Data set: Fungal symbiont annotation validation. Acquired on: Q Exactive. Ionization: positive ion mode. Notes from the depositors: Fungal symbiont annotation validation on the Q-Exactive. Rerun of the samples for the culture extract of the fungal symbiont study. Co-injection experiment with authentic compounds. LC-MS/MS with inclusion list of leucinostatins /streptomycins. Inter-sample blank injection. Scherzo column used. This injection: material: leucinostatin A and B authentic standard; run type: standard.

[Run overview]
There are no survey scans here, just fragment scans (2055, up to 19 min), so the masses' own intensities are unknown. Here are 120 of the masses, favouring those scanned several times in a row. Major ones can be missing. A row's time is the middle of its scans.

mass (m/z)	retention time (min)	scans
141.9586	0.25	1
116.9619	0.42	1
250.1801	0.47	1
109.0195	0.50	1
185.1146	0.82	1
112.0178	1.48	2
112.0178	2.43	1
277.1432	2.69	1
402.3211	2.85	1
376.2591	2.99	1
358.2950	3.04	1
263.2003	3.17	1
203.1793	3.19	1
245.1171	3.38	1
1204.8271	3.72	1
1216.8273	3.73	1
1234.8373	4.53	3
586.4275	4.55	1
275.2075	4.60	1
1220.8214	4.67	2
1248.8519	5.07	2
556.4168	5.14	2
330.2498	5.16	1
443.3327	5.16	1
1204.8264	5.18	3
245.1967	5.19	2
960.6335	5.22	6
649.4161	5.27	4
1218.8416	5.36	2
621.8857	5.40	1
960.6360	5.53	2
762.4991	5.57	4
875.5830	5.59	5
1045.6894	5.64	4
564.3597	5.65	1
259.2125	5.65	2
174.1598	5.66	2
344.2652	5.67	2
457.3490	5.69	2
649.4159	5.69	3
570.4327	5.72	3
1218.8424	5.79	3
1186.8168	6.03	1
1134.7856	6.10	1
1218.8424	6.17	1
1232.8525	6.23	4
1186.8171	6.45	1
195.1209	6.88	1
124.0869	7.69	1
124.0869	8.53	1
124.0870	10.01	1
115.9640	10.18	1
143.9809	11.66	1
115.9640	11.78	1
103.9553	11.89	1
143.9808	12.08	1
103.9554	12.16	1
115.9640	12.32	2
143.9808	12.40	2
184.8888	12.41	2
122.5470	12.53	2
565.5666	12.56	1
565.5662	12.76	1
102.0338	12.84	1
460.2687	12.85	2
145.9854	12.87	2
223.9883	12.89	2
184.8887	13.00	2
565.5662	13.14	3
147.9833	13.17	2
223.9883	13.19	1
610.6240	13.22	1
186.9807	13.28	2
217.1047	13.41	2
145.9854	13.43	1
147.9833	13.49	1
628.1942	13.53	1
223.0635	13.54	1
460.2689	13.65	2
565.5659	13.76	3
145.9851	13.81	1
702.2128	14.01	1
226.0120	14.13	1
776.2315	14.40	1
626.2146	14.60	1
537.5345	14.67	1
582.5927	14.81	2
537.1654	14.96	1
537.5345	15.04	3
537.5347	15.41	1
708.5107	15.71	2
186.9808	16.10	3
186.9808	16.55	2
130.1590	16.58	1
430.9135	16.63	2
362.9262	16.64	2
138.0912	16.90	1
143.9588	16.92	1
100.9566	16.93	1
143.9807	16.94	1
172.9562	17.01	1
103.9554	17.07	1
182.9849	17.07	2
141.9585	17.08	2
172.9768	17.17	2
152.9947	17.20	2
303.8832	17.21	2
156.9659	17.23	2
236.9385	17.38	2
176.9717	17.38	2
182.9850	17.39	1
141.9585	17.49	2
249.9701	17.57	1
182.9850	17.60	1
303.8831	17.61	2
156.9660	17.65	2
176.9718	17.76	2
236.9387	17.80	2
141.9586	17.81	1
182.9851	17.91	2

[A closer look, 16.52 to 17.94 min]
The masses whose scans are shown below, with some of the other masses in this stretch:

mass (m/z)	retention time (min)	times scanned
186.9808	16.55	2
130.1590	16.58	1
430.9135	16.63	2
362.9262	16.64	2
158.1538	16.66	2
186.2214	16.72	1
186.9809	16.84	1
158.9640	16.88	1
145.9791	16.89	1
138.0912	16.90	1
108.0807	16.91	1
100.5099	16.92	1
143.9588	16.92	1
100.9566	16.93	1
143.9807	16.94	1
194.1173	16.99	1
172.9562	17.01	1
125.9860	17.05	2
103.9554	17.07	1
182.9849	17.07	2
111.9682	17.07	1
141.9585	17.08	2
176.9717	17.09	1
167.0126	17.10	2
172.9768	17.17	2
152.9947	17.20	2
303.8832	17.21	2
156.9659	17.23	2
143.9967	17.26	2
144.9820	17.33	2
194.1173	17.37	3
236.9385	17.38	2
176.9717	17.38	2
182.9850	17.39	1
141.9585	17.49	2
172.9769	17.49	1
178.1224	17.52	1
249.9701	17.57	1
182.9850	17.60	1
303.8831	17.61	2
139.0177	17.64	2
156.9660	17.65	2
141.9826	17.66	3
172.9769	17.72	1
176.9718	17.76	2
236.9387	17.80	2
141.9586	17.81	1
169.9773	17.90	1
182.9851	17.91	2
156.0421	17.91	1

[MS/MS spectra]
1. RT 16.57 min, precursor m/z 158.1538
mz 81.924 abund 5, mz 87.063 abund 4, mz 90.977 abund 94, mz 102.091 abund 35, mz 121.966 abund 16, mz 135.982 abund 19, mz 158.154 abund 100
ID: C9H20NO+; most likely C9H19NO as [M+H]+. No structure assigned.

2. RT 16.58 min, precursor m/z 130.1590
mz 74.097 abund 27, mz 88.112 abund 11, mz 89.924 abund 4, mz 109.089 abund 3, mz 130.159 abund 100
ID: The ion is C8H20N+. (p = 1.00). Likely class: Organonitrogen compounds.
Peak assignments:
  74.097 = C4H12N+ (C4H8 lost)
  88.112 = C5H14N+ (C3H6 lost)
  130.159 = C8H20N+ precursor

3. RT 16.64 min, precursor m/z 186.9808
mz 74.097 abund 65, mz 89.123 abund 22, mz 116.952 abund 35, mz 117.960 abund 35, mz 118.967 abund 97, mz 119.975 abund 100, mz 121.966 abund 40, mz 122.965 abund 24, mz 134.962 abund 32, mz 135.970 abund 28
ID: Likely inorganic or metal-containing ion. (p = 0.80)

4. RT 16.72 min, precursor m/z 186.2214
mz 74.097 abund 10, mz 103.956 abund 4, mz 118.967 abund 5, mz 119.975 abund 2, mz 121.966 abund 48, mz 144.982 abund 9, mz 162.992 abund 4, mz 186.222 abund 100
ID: Best ion formula, uncertain: C12H28N+.

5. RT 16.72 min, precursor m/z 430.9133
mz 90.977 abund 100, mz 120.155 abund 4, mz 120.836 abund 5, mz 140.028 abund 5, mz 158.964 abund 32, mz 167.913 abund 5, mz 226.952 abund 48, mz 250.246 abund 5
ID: Likely salt cluster ion. (p = 0.84)

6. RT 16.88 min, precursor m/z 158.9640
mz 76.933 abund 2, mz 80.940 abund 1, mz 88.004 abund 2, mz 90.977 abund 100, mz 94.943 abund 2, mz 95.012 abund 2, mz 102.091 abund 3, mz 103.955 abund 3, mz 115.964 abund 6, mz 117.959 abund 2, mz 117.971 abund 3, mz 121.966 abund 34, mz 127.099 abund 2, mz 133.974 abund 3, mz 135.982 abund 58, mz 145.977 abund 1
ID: Likely salt cluster ion. (p = 0.80)

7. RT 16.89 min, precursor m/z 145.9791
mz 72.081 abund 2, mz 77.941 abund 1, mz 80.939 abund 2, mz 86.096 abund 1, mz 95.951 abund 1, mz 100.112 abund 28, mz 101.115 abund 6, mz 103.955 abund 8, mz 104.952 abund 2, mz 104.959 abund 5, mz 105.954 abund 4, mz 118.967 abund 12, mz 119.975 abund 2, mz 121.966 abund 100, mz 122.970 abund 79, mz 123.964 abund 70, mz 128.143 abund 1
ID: Likely inorganic or metal-containing ion. (p = 0.80)

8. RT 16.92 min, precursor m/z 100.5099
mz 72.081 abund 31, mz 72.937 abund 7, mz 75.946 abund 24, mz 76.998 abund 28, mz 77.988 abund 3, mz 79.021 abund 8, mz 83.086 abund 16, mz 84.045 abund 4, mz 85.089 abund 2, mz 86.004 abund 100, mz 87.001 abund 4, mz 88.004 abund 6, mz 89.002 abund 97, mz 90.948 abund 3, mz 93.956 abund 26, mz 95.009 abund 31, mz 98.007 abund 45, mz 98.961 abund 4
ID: Formula: undetermined. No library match.

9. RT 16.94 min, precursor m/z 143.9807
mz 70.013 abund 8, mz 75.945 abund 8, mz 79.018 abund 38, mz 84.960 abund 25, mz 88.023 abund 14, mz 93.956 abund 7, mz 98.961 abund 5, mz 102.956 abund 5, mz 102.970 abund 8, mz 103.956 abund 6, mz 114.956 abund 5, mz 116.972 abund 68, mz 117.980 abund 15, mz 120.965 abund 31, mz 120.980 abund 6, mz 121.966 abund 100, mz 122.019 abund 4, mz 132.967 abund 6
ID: Likely inorganic or metal-containing ion. (p = 0.80)

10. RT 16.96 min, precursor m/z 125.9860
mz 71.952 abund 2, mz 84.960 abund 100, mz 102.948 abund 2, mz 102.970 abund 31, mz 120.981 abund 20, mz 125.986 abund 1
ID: Probably not a sample metabolite as such: calcium adduct ion, CaC3H4NO2+. (p = 0.65)

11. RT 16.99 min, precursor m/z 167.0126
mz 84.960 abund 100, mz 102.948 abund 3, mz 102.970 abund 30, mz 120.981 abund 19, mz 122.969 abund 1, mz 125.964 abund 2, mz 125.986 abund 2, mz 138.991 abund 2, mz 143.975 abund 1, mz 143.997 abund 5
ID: Likely inorganic or metal-containing ion. (p = 0.80)

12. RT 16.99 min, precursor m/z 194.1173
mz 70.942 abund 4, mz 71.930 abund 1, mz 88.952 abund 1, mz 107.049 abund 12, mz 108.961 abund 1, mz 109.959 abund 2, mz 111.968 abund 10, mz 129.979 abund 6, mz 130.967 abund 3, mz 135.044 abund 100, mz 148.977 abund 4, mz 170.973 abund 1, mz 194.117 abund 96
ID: The ion is C11H16NO2+. A better scan would help confirm this. (p = 0.96).
Structure candidates for C11H16NO2 [M]+, most likely first:
  19% (4-carboxyphenyl)methyl-trimethylazanium, C[N+](C)(C)Cc1ccc(C(=O)O)cc1
  81% something else
Peak assignments:
  107.049 = C7H7O+ (C4H9NO lost)
  135.044 = C8H7O2+ (C3H9N lost)
  194.117 = C11H16NO2+ precursor

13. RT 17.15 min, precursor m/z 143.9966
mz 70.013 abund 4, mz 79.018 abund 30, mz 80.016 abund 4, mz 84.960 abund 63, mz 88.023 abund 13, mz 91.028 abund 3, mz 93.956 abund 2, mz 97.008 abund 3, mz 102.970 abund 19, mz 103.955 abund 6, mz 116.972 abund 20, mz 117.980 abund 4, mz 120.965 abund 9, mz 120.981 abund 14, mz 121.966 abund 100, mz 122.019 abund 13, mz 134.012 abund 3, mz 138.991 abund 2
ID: Likely inorganic or metal-containing ion. A better scan would help confirm this. (p = 0.77)

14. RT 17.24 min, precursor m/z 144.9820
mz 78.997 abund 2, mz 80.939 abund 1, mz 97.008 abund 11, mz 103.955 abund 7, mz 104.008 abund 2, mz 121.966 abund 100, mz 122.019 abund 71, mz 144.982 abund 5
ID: Likely inorganic or metal-containing ion. (p = 0.80)

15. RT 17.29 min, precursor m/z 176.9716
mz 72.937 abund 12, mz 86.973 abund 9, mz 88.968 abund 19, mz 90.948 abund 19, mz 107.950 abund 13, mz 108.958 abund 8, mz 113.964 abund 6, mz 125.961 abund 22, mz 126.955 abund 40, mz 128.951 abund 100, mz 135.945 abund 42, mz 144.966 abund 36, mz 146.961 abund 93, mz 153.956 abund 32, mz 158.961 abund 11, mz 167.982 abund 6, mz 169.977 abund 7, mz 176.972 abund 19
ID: Likely inorganic or metal-containing ion. (p = 0.80)

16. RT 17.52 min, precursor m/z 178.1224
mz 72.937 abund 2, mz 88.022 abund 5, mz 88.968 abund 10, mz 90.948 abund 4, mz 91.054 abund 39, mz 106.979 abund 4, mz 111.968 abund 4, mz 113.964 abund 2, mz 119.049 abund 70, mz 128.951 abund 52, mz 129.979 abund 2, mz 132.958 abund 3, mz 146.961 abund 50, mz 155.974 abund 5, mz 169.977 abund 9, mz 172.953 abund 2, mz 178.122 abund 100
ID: The ion is C11H16NO+.

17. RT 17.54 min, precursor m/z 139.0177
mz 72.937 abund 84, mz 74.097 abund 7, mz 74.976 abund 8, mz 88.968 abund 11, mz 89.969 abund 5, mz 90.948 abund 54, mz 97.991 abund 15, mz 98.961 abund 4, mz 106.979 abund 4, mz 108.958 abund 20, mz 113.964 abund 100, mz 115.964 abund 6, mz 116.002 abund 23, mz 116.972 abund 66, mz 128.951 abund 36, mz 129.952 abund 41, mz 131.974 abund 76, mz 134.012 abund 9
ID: Likely inorganic or metal-containing ion. (p = 0.80)

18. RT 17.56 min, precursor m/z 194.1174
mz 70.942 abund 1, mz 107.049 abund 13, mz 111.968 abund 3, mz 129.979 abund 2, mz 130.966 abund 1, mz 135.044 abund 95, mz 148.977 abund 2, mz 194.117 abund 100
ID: C11H16NO2+; most likely C11H16NO2 as [M]+. No structure assigned. (p = 0.86).
Structure candidates for C11H16NO2 [M]+, most likely first:
  57% (4-carboxyphenyl)methyl-trimethylazanium, C[N+](C)(C)Cc1ccc(C(=O)O)cc1
  6% (3-carboxyphenyl)methyl-trimethylazanium, C[N+](C)(C)Cc1cccc(C(=O)O)c1
  37% something else
Peak assignments:
  107.049 = C7H7O+ (C4H9NO lost)
  135.044 = C8H7O2+ (C3H9N lost)
  194.117 = C11H16NO2+ precursor

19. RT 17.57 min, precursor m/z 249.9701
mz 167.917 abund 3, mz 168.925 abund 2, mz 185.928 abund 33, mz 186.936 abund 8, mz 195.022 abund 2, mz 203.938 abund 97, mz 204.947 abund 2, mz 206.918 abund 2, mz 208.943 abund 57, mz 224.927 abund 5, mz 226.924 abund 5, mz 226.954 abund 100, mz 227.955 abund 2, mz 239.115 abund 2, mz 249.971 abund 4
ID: Likely inorganic or metal-containing ion. (p = 0.80)

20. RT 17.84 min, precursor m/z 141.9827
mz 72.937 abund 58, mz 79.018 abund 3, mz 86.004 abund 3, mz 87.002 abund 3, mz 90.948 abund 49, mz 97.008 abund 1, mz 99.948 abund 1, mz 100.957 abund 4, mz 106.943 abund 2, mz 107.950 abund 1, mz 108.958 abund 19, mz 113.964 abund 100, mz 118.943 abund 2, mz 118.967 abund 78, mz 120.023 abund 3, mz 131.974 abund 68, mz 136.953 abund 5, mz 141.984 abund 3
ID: Likely inorganic or metal-containing ion. (p = 0.80)

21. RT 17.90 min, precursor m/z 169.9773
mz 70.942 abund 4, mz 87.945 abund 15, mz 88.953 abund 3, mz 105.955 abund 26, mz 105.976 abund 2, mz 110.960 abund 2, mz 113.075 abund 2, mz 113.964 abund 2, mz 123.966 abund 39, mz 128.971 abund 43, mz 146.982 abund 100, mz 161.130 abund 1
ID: Likely inorganic or metal-containing ion. (p = 0.80)

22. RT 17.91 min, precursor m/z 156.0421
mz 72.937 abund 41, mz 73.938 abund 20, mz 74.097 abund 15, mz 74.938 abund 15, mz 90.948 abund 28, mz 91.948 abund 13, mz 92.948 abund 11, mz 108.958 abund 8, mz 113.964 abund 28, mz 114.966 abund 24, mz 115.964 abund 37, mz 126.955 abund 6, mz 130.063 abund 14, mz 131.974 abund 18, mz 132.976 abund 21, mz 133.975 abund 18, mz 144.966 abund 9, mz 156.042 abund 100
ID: Likely inorganic or metal-containing ion. A better scan would help confirm this. (p = 0.78)

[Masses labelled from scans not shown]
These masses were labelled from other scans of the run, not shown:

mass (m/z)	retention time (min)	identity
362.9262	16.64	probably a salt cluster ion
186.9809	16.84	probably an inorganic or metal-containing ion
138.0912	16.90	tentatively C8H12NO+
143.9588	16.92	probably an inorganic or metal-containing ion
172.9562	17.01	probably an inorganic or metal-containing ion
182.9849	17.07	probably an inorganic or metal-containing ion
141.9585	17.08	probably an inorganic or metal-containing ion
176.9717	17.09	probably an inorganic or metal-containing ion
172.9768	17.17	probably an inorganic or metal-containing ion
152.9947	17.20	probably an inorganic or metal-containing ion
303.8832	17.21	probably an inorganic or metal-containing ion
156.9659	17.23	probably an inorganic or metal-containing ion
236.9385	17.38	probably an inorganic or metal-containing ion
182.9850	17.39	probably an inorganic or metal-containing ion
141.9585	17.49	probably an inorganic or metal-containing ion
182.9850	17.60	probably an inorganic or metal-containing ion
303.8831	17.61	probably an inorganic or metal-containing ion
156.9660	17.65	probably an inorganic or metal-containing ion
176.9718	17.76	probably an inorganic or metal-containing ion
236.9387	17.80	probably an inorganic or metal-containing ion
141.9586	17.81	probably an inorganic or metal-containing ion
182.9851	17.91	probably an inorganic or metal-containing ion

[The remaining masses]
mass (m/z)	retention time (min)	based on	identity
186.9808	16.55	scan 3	probably an inorganic or metal-containing ion
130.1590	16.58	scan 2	C8H20N+
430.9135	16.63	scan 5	probably a salt cluster ion
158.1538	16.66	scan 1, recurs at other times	probably C9H19NO [M+H]+ (perhaps background, or a peak's tail)
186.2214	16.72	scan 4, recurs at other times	tentatively C12H28N+ (perhaps background, or a peak's tail)
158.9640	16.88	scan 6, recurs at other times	probably a salt cluster ion (perhaps background, or a peak's tail)
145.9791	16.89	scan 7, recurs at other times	probably an inorganic or metal-containing ion (perhaps background, or a peak's tail)
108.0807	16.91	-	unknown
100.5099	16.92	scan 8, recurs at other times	unknown (perhaps background, or a peak's tail)
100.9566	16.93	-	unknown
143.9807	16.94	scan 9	probably an inorganic or metal-containing ion
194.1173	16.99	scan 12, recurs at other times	probably C11H16NO2+ (perhaps background, or a peak's tail)
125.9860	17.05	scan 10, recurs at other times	probably a calcium adduct ion (perhaps background, or a peak's tail)
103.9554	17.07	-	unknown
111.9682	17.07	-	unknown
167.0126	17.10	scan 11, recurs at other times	probably an inorganic or metal-containing ion (perhaps background, or a peak's tail)
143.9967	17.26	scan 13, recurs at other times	probably an inorganic or metal-containing ion (perhaps background, or a peak's tail)
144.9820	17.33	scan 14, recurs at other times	probably an inorganic or metal-containing ion (perhaps background, or a peak's tail)
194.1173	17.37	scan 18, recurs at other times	probably C11H16NO2 [M]+ (perhaps background, or a peak's tail)
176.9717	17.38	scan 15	probably an inorganic or metal-containing ion
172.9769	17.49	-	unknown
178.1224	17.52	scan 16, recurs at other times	probably C11H16NO+ (perhaps background, or a peak's tail)
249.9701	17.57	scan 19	probably an inorganic or metal-containing ion
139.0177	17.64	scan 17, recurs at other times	probably an inorganic or metal-containing ion (perhaps background, or a peak's tail)
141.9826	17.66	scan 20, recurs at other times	probably an inorganic or metal-containing ion (perhaps background, or a peak's tail)
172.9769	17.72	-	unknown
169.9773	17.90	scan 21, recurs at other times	probably an inorganic or metal-containing ion (perhaps background, or a peak's tail)
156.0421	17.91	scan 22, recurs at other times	probably an inorganic or metal-containing ion (perhaps background, or a peak's tail)